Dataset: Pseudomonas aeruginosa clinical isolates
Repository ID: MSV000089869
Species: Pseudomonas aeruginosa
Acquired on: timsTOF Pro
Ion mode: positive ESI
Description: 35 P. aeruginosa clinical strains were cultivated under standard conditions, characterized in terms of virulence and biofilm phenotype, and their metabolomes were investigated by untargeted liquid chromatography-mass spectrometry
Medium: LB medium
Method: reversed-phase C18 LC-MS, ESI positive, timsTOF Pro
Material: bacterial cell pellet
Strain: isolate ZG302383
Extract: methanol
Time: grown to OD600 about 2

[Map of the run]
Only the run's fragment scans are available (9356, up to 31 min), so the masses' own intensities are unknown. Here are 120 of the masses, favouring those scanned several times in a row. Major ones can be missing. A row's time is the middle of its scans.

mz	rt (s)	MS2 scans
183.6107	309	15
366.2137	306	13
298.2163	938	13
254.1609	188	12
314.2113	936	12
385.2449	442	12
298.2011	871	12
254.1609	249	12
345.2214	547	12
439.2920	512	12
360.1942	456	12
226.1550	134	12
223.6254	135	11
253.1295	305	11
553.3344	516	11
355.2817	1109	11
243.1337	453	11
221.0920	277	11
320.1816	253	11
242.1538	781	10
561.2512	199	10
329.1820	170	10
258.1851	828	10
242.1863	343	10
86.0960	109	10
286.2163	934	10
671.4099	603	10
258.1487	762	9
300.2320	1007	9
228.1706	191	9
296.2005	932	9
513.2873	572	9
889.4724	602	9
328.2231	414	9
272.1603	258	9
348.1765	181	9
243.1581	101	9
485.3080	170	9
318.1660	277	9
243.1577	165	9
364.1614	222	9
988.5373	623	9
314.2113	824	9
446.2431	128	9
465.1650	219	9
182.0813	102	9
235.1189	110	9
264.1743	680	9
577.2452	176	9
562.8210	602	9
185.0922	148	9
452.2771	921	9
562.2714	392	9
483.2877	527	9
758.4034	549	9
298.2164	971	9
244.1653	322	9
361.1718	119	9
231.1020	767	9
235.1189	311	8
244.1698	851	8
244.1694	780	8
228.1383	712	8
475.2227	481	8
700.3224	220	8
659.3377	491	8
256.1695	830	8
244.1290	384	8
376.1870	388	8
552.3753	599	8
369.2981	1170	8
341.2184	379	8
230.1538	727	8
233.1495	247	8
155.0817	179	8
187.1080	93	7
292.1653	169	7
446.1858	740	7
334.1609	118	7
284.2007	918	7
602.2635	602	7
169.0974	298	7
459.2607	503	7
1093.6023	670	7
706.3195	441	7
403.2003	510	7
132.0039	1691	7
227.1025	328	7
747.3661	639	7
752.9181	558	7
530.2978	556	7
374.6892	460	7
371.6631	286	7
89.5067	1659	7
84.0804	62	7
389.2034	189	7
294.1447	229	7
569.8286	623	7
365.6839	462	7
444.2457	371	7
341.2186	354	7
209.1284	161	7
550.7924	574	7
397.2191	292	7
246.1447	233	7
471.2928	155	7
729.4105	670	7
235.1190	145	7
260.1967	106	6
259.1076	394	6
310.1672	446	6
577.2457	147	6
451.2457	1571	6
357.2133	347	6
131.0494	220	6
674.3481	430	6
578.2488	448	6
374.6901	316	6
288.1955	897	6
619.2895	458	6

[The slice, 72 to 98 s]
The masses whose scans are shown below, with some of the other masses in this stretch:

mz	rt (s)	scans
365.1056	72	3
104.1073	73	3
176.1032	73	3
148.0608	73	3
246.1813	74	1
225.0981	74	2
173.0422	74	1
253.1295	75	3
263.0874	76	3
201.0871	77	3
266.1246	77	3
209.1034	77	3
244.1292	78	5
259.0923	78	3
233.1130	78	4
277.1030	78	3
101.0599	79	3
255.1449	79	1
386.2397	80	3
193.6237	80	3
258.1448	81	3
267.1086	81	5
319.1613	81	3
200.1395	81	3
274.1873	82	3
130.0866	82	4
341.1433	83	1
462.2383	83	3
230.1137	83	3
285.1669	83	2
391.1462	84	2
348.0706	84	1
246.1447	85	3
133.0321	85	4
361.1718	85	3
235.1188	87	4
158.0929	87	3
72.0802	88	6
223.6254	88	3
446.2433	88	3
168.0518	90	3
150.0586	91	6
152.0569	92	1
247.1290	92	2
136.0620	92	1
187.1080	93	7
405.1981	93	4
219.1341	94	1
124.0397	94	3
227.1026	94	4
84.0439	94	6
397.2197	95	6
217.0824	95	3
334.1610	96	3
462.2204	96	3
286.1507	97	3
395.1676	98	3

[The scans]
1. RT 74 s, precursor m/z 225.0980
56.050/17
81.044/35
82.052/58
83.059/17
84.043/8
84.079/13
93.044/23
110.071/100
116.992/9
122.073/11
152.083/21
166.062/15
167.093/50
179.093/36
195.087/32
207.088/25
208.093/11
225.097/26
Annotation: Ion formula C9H13N4O3+; adduct and structure open. Confidence 0.99. Likely class: Carboxylic acids and derivatives.
Annotated peaks: 225.097: C9H13N4O3+ precursor; 207.088: C9H11N4O2+; 179.093: C8H11N4O+; 167.093: C7H11N4O+; 152.083: C7H10N3O+; 110.071: C5H8N3+; 93.044: C5H5N2+; 81.044: C4H5N2+; 56.050: C3H6N+

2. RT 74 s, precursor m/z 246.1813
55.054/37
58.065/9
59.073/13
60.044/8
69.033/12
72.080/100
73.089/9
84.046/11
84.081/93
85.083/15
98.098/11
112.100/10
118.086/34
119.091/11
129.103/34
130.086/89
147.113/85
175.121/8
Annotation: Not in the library, but it fragments like isoleucyl-lysine (CCC(C)C(N)C(=O)NC(CCCCN)C(=O)O) offset by -14.0157 = -CH2. That gives C11H23N3O3 ([M+H]+). The formula is firmer than the structure.
Annotated peaks: 147.113: C6H15N2O2+; 130.086: C6H12NO2+; 129.103: C6H13N2O+; 118.086: C5H12NO2+; 84.081: C5H10N+; 72.080: C4H10N+; 60.044: C2H6NO+; 58.065: C3H8N+; 55.054: C4H7+

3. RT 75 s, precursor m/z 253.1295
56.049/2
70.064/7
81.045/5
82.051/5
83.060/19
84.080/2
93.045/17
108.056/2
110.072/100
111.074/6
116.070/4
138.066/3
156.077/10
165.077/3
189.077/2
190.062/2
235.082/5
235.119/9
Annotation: [M+H]+ of C11H16N4O3; a weak lead is Histidylproline, NC(Cc1c[nH]cn1)C(=O)N1CCCC1C(=O)O or something close to it. Confidence 0.63.
Candidates for C11H16N4O3 [M+H]+, with the chance of each: Histidylproline, NC(Cc1c[nH]cn1)C(=O)N1CCCC1C(=O)O 0.42; Pro-His, O=C(O)C(Cc1cnc[nH]1)NC(=O)C1CCCN1 0.03; other 0.55
Annotated peaks: 235.119: C11H15N4O2+; 156.077: C6H10N3O2+; 116.070: C5H10NO2+; 110.072: C5H8N3+; 93.045: C5H5N2+; 83.060: C4H7N2+; 81.045: C4H5N2+; 70.064: C4H8N+

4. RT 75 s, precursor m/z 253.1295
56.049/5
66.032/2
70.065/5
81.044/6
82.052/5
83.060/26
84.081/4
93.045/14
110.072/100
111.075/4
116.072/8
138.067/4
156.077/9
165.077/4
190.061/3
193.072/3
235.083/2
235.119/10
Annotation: [M+H]+ of C11H16N4O3; a weak lead is Histidylproline, NC(Cc1c[nH]cn1)C(=O)N1CCCC1C(=O)O or something close to it. Confidence 0.63.
Candidates for C11H16N4O3 [M+H]+, with the chance of each: Histidylproline, NC(Cc1c[nH]cn1)C(=O)N1CCCC1C(=O)O 0.42; Pro-His, O=C(O)C(Cc1cnc[nH]1)NC(=O)C1CCCN1 0.03; other 0.55
Annotated peaks: 235.119: C11H15N4O2+; 156.077: C6H10N3O2+; 116.072: C5H10NO2+; 110.072: C5H8N3+; 93.045: C5H5N2+; 84.081: C5H10N+; 83.060: C4H7N2+; 81.044: C4H5N2+; 70.065: C4H8N+; 56.049: C3H6N+

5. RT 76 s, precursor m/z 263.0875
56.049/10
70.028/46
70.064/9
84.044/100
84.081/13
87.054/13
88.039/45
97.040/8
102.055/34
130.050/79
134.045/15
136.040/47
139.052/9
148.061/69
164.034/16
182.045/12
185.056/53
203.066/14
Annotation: [M+H]+ of C9H14N2O7; probably Asp-Glu, NC(CC(=O)O)C(=O)NC(CCC(=O)O)C(=O)O or a near isomer. Confidence 0.75. Likely class: Carboxylic acids and derivatives.
Annotated peaks: 203.066: C7H11N2O5+; 185.056: C7H9N2O4+; 182.045: C8H8NO4+; 164.034: C8H6NO3+; 148.061: C5H10NO4+; 136.040: C7H6NO2+; 134.045: C4H8NO4+; 130.050: C5H8NO3+; 102.055: C4H8NO2+; 97.040: C4H5N2O+; 88.039: C3H6NO2+; 84.081: C5H10N+; 84.044: C4H6NO+; 70.064: C4H8N+; 70.028: C3H4NO+; 56.049: C3H6N+

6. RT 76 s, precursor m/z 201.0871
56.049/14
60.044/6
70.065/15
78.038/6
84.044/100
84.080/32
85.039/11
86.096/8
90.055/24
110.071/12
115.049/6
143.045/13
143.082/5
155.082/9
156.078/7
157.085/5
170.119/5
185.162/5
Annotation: Ion formula C8H13N2O4+; adduct and structure open. A better scan would help confirm this. Confidence 0.97.
Annotated peaks: 155.082: C7H11N2O2+; 143.082: C6H11N2O2+; 143.045: C5H7N2O3+; 90.055: C3H8NO2+; 86.096: C5H12N+; 84.044: C4H6NO+; 70.065: C4H8N+; 60.044: C2H6NO+; 56.049: C3H6N+

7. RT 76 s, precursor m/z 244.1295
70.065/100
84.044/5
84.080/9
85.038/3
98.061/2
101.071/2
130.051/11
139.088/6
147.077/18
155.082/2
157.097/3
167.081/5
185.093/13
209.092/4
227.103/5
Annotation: [M+H]+ of C10H17N3O4; probably Pro-Gln, NC(=O)CCC(NC(=O)C1CCCN1)C(=O)O or a near isomer. Confidence 0.80. Likely class: Carboxylic acids and derivatives.
Annotated peaks: 227.103: C10H15N2O4+; 209.092: C10H13N2O3+; 185.093: C8H13N2O3+; 167.081: C8H11N2O2+; 147.077: C5H11N2O3+; 139.088: C7H11N2O+; 130.051: C5H8NO3+; 84.080: C5H10N+; 84.044: C4H6NO+; 70.065: C4H8N+

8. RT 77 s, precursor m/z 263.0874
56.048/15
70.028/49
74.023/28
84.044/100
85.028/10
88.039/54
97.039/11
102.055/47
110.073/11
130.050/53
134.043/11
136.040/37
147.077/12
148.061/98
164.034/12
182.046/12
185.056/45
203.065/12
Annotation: [M+H]+ of C9H14N2O7; probably Asp-Glu, NC(CC(=O)O)C(=O)NC(CCC(=O)O)C(=O)O or a near isomer. Confidence 0.74. Likely class: Carboxylic acids and derivatives.
Annotated peaks: 185.056: C7H9N2O4+; 164.034: C8H6NO3+; 148.061: C5H10NO4+; 147.077: C5H11N2O3+; 136.040: C7H6NO2+; 130.050: C5H8NO3+; 102.055: C4H8NO2+; 88.039: C3H6NO2+; 85.028: C4H5O2+; 84.044: C4H6NO+; 74.023: C2H4NO2+

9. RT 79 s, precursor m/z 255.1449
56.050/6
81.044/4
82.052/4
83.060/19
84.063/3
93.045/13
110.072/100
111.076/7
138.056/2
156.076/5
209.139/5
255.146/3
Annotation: C11H18N4O3, [M+H]+: histidyl-dl-valine or an isomer (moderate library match). CC(C)C(NC(=O)C(N)Cc1c[nH]cn1)C(=O)O. Class: Organic acids and derivatives > Carboxylic acids and derivatives.
Annotated peaks: 255.146: C11H19N4O3+ precursor; 209.139: C10H17N4O+; 156.076: C6H10N3O2+; 110.072: C5H8N3+; 93.045: C5H5N2+; 83.060: C4H7N2+

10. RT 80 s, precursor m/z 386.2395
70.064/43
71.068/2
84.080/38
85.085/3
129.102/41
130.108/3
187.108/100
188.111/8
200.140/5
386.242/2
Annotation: Likely formula C17H31N5O5 ([M+H]+, ion C17H32N5O5+). Confidence 0.99. Likely class: Polypeptides.
Candidates for C17H31N5O5 [M+H]+, with the chance of each: CC(NC(=O)C1CCCN1C(=O)C(C)NC(=O)C(N)CCCCN)C(=O)O (in silico) 0.14; CC(N)C(=O)NC(CCCCN)C(=O)N1CCCC1C(=O)NC(C)C(=O)O (in silico) 0.03; other 0.83
Annotated peaks: 386.242: C17H32N5O5+ precursor; 200.140: C9H18N3O2+; 187.108: C8H15N2O3+; 129.102: C6H13N2O+; 84.080: C5H10N+; 70.064: C4H8N+

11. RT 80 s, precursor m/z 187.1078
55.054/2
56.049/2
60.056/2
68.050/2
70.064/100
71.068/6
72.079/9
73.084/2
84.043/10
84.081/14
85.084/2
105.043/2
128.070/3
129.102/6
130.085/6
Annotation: Likely formula C8H14N2O3 ([M+H]+, ion C8H15N2O3+). A better scan would help confirm this. Confidence 0.85.
Candidates for C8H14N2O3 [M+H]+, with the chance of each: H-pro-ala-oh, CC(NC(=O)C1CCCN1)C(=O)O 0.14; other 0.86
Annotated peaks: 129.102: C6H13N2O+; 84.081: C5H10N+; 70.064: C4H8N+

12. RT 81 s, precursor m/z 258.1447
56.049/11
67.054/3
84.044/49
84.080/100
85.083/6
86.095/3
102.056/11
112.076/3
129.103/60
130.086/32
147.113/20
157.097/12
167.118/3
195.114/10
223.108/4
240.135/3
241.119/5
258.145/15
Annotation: Ion formula C11H20N3O4+; adduct and structure open. Confidence 1.00.
Annotated peaks: 258.145: C11H20N3O4+ precursor; 241.119: C11H17N2O4+; 223.108: C11H15N2O3+; 195.114: C10H15N2O2+; 157.097: C7H13N2O2+; 147.113: C6H15N2O2+; 130.086: C6H12NO2+; 129.103: C6H13N2O+; 102.056: C4H8NO2+; 84.080: C5H10N+; 84.044: C4H6NO+; 56.049: C3H6N+

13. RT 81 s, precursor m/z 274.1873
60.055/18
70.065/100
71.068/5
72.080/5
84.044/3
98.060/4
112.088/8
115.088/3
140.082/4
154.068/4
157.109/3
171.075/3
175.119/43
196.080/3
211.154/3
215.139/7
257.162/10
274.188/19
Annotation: Likely formula C11H23N5O3 ([M+H]+, ion C11H24N5O3+). Confidence 0.98. Likely class: Carboxylic acids and derivatives.
Candidates for C11H23N5O3 [M+H]+, with the chance of each: Arg-Val, CC(C)C(NC(=O)C(N)CCCNC(=N)N)C(=O)O 0.20; other 0.80
Annotated peaks: 274.188: C11H24N5O3+ precursor; 257.162: C11H21N4O3+; 215.139: C10H19N2O3+; 175.119: C6H15N4O2+; 112.088: C5H10N3+; 72.080: C4H10N+; 70.065: C4H8N+

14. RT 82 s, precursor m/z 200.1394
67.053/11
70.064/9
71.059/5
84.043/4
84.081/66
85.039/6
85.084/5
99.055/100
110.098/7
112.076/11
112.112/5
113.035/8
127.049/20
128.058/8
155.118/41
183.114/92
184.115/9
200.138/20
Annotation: Ion formula C9H18N3O2+; adduct and structure open. Confidence 0.99. Likely class: Carboxylic acids and derivatives.
Candidates for C9H17N3O2 [M+H]+, with the chance of each: 3-(4-aminobutyl)-6-methylpiperazine-2,5-dione, CC1NC(=O)C(CCCCN)NC1=O 0.27; other 0.73
Annotated peaks: 200.138: C9H18N3O2+ precursor; 183.114: C9H15N2O2+; 155.118: C8H15N2O+; 113.035: C4H5N2O2+; 112.112: C7H14N+; 112.076: C6H10NO+; 99.055: C4H7N2O+; 85.039: C3H5N2O+; 84.081: C5H10N+; 70.064: C4H8N+

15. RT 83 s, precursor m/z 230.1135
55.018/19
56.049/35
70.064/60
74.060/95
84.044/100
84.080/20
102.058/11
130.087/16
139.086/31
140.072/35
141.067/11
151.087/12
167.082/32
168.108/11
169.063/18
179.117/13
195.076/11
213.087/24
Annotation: Ion formula C9H16N3O4+; adduct and structure open. Confidence 0.96.
Annotated peaks: 213.087: C9H13N2O4+; 195.076: C9H11N2O3+; 167.082: C8H11N2O2+; 151.087: C8H11N2O+; 141.067: C6H9N2O2+; 139.086: C7H11N2O+; 130.087: C6H12NO2+; 84.080: C5H10N+; 84.044: C4H6NO+; 74.060: C3H8NO+; 56.049: C3H6N+; 55.018: C3H3O+

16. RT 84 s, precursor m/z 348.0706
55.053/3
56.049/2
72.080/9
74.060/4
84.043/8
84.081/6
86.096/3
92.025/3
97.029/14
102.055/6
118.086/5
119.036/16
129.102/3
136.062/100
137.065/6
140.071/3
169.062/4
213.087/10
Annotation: [M+H]+ of C10H14N5O7P: adenosine 5'-monophosphate, Nc1ncnc2c1ncn2C1OC(COP(=O)(O)O)C(O)C1O, or an isomer much like it. Confidence 0.93.
Candidates for C10H14N5O7P [M+H]+, with the chance of each: adenosine 5'-monophosphate, Nc1ncnc2c1ncn2C1OC(COP(=O)(O)O)C(O)C1O 0.40; 2'-Adenylic acid, Nc1ncnc2c1ncn2C1OC(CO)C(O)C1OP(=O)(O)O 0.11; Alpha-adenosine monophosphate, Nc1ncnc2ncn(C3OC(COP(=O)(O)O)C(O)C3O)c12 0.04; 3'-AMP, Nc1ncnc2c1ncn2C1OC(CO)C(OP(=O)(O)O)C1O 0.04; other 0.41
Annotated peaks: 213.087: C9H13N2O4+; 136.062: C5H6N5+; 119.036: C5H3N4+; 118.086: C5H12NO2+; 102.055: C4H8NO2+; 97.029: C5H5O2+; 84.081: C5H10N+; 74.060: C3H8NO+; 72.080: C4H10N+

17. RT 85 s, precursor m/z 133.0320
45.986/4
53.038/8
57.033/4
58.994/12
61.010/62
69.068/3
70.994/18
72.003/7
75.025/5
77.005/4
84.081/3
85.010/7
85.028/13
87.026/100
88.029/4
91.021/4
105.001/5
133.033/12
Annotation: Likely formula C5H8O2S ([M+H]+, ion C5H9O2S+). Confidence 0.91.
Candidates for C5H8O2S [M+H]+, with the chance of each: 3-methylsulfanyloxolan-2-one, CSC1CCOC1=O 0.42; other 0.58
Annotated peaks: 133.033: C5H9O2S+ precursor; 105.001: C3H5O2S+; 87.026: C4H7S+; 85.028: C4H5O2+; 85.010: C4H5S+; 70.994: C3H3S+; 61.010: C2H5S+; 58.994: C2H3S+; 53.038: C4H5+

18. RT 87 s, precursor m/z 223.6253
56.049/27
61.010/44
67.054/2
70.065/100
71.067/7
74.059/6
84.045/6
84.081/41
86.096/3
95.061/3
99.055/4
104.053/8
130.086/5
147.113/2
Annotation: Unassigned.

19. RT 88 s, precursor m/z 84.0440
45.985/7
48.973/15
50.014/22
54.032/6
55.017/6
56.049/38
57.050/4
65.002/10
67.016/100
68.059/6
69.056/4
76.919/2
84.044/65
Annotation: Tentative composition C4H6NO+. May be an in-source fragment.

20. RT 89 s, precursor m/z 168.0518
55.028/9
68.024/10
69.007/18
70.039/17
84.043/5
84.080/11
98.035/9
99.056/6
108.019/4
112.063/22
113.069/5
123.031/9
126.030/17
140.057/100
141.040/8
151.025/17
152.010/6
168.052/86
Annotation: Likely formula C5H5N5O2 ([M+H]+, ion C5H6N5O2+). Confidence 0.97.
Candidates for C5H5N5O2 [M+H]+, with the chance of each: 8-Hydroxy-guanine, Nc1nc(=O)c2[nH]c(=O)[nH]c2[nH]1 0.31; NC1=NC23NC=NC2(O3)C(=O)N1 0.17; 6-amino-2,5-dihydro-1H-pyrazolo[3,4-d]pyrimidine-3,4-dione, Nc1nc2[nH][nH]c(=O)c2c(=O)[nH]1 0.05; 2-amino-5-hydroxy-1H-purin-6-one, NC1=NC2=NC=NC2(O)C(=O)N1 0.05; 3,6-diamino-5H-[1,2]oxazolo[3,4-d]pyrimidin-4-one, Nc1nc2noc(N)c2c(=O)[nH]1 0.04; other 0.38
Annotated peaks: 168.052: C5H6N5O2+ precursor; 151.025: C5H3N4O2+; 126.030: C4H4N3O2+; 123.031: C4H3N4O+; 108.019: C4H2N3O+; 98.035: C3H4N3O+; 55.028: C2H3N2+

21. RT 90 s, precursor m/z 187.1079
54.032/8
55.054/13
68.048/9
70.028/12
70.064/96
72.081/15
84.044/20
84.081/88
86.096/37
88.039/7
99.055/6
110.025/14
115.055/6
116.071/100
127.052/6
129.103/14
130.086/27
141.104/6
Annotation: Likely formula C8H14N2O3 ([M+H]+, ion C8H15N2O3+). Confidence 0.93.
Candidates for C8H14N2O3 [M+H]+, with the chance of each: Alanyl-proline, CC(N)C(=O)N1CCCC1C(=O)O 0.46; other 0.54
Annotated peaks: 130.086: C6H12NO2+; 129.103: C6H13N2O+; 116.071: C5H10NO2+; 99.055: C4H7N2O+; 88.039: C3H6NO2+; 86.096: C5H12N+; 84.081: C5H10N+; 84.044: C4H6NO+; 72.081: C4H10N+; 70.028: C3H4NO+; 55.054: C4H7+

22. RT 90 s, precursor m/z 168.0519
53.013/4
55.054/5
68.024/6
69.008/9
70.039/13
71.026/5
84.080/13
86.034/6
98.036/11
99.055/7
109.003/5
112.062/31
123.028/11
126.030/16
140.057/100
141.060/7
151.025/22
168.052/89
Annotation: Likely formula C5H5N5O2 ([M+H]+, ion C5H6N5O2+). Confidence 0.97.
Candidates for C5H5N5O2 [M+H]+, with the chance of each: 8-Hydroxy-guanine, Nc1nc(=O)c2[nH]c(=O)[nH]c2[nH]1 0.31; NC1=NC23NC=NC2(O3)C(=O)N1 0.17; 6-amino-2,5-dihydro-1H-pyrazolo[3,4-d]pyrimidine-3,4-dione, Nc1nc2[nH][nH]c(=O)c2c(=O)[nH]1 0.05; 2-amino-5-hydroxy-1H-purin-6-one, NC1=NC2=NC=NC2(O)C(=O)N1 0.05; 3,6-diamino-5H-[1,2]oxazolo[3,4-d]pyrimidin-4-one, Nc1nc2noc(N)c2c(=O)[nH]1 0.04; other 0.38
Annotated peaks: 168.052: C5H6N5O2+ precursor; 151.025: C5H3N4O2+; 126.030: C4H4N3O2+; 109.003: C4HN2O2+; 98.036: C3H4N3O+; 69.008: C2HN2O+; 53.013: C2HN2+

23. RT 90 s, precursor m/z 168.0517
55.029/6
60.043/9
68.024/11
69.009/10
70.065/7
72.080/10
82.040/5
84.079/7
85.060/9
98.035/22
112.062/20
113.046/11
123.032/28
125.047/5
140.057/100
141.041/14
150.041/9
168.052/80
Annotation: Tentatively 8-Hydroxy-guanine, Nc1nc(=O)c2[nH]c(=O)[nH]c2[nH]1 (C5H5N5O2, [M+H]+). Confidence 0.58. Likely class: Imidazopyrimidines.
Candidates for C5H5N5O2 [M+H]+, with the chance of each: 8-Hydroxy-guanine, Nc1nc(=O)c2[nH]c(=O)[nH]c2[nH]1 0.58; 6-formamido-1,2,4-triazine-5-carboxamide, NC(=O)c1ncnnc1NC=O 0.03; 6-amino-2,5-dihydro-1H-pyrazolo[3,4-d]pyrimidine-3,4-dione, Nc1nc2[nH][nH]c(=O)c2c(=O)[nH]1 0.03; other 0.36
Annotated peaks: 168.052: C5H6N5O2+ precursor; 150.041: C5H4N5O+; 141.041: C4H5N4O2+; 125.047: C4H5N4O+; 98.035: C3H4N3O+; 82.040: C3H4N3+; 69.009: C2HN2O+; 55.029: C2H3N2+

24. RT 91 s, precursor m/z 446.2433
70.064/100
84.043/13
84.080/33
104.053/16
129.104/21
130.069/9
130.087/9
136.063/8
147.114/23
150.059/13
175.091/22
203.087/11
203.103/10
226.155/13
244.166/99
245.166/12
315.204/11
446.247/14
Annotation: Likely formula C19H35N5O5S ([M+H]+, ion C19H36N5O5S+). Confidence 0.96.
Candidates for C19H35N5O5S [M+H]+, with the chance of each: CSCCC(N)C(=O)NC(C)C(=O)N1CCCC1C(=O)NC(CCCCN)C(=O)O (in silico) 0.23; other 0.77
Annotated peaks: 446.247: C19H36N5O5S+ precursor; 315.204: C14H27N4O4+; 245.166: C15H21N2O+; 244.166: C11H22N3O3+; 226.155: C11H20N3O2+; 203.103: C8H15N2O4+; 203.087: C16H11+; 175.091: C7H15N2OS+; 150.059: C5H12NO2S+; 147.114: C6H15N2O2+; 130.087: C6H12NO2+; 130.069: C6H12NS+; 104.053: C4H10NS+; 70.064: C4H8N+

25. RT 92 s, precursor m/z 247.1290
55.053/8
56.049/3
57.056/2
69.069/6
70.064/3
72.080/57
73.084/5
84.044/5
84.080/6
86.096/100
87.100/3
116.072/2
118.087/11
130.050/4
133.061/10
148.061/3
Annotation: Ion formula C10H19N2O5+; adduct and structure open. Confidence 1.00. Likely class: Carboxylic acids and derivatives.
Annotated peaks: 133.061: C4H9N2O3+; 118.087: C5H12NO2+; 86.096: C5H12N+; 84.080: C5H10N+; 84.044: C4H6NO+; 72.080: C4H10N+; 69.069: C5H9+

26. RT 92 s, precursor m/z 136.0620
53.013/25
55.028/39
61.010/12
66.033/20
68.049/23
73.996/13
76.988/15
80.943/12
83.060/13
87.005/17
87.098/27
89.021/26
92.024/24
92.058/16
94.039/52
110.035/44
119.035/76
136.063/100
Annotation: Ion formula C5H6N5+; adduct and structure open.

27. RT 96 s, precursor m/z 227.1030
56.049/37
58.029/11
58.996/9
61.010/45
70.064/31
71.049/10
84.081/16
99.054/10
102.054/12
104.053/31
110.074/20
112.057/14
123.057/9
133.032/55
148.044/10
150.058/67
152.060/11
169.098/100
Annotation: Tentative composition C10H15N2O4+. A better scan would help confirm this.

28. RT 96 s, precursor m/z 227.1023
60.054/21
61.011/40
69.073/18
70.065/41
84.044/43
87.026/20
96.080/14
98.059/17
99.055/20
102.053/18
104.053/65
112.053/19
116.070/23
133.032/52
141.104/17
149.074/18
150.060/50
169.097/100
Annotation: Tentative composition C10H15N2O4+.

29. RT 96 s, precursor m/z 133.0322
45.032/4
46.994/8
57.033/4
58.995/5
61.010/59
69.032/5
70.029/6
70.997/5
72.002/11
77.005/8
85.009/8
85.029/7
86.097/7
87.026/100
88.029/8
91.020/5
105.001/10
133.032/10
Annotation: Likely formula C5H8O2S ([M+H]+, ion C5H9O2S+). A better scan would help confirm this. Confidence 0.82.
Annotated peaks: 133.032: C5H9O2S+ precursor; 105.001: C3H5O2S+; 87.026: C4H7S+; 85.029: C4H5O2+; 77.005: C2H5OS+; 61.010: C2H5S+; 58.995: C2H3S+; 57.033: C3H5O+

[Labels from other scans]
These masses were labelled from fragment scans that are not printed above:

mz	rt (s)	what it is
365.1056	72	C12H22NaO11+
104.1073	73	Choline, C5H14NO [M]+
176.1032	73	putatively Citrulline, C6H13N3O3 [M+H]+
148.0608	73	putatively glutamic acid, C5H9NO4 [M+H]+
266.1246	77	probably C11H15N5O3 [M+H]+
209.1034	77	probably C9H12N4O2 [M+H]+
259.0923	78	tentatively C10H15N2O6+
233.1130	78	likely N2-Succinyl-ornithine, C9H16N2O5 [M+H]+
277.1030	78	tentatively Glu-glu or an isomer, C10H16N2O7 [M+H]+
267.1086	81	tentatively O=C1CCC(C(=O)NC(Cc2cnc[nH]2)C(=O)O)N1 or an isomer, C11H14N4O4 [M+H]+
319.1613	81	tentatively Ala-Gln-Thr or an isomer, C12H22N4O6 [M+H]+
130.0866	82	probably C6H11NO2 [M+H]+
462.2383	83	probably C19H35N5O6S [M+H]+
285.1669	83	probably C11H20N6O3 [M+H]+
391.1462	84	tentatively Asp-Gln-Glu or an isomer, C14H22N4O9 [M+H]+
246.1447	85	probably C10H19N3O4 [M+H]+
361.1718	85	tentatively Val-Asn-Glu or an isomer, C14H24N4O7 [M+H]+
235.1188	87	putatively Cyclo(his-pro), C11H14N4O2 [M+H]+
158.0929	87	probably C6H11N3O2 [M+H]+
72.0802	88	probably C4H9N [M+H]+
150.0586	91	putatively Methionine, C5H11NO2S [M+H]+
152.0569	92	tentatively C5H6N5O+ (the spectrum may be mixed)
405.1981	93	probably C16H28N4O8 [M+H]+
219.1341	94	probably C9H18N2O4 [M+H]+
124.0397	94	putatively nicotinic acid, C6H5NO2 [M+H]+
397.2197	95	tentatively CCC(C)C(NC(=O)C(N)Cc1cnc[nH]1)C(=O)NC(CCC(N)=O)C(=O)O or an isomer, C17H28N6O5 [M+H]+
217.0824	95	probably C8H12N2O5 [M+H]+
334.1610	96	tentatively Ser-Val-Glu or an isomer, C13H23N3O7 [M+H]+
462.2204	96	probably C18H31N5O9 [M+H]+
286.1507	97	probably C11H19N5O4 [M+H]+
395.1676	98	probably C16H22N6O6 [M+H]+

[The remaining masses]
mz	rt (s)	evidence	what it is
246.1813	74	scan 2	probably C11H23N3O3 [M+H]+
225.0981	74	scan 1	C9H13N4O3+
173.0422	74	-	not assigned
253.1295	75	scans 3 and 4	tentatively Histidylproline or an isomer, C11H16N4O3 [M+H]+
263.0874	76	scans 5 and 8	likely Asp-Glu or an isomer, C9H14N2O7 [M+H]+
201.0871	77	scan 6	probably C8H13N2O4+
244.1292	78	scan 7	likely Pro-Gln or an isomer, C10H17N3O4 [M+H]+
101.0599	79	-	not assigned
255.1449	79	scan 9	tentatively histidyl-dl-valine or an isomer, C11H18N4O3 [M+H]+
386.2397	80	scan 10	probably C17H31N5O5 [M+H]+
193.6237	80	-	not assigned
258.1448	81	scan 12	C11H20N3O4+
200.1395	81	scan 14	C9H18N3O2+
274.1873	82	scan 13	probably C11H23N5O3 [M+H]+
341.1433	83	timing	probably [M+Na]+ of the molecule that gives 319.1613 (tentatively Ala-Gln-Thr or an isomer)
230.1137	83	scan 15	C9H16N3O4+
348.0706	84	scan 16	adenosine 5'-monophosphate or an isomer, C10H14N5O7P [M+H]+
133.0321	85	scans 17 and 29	probably C5H8O2S [M+H]+
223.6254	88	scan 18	not assigned
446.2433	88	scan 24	probably C19H35N5O5S [M+H]+
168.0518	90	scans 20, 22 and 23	tentatively 8-Hydroxy-guanine, C5H5N5O2 [M+H]+
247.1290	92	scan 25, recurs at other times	C10H19N2O5+ (perhaps background, or a peak's tail)
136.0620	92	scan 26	probably C5H6N5+
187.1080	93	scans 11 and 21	probably C8H14N2O3 [M+H]+
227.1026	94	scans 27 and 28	tentatively C10H15N2O4+
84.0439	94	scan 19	tentatively C4H6NO+

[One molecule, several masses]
- At 81 s, 2 masses probably come from one molecule, tentatively Ala-Gln-Thr or an isomer (C12H22N4O6): 319.1613 [M+H]+ and 341.1433 [M+Na]+.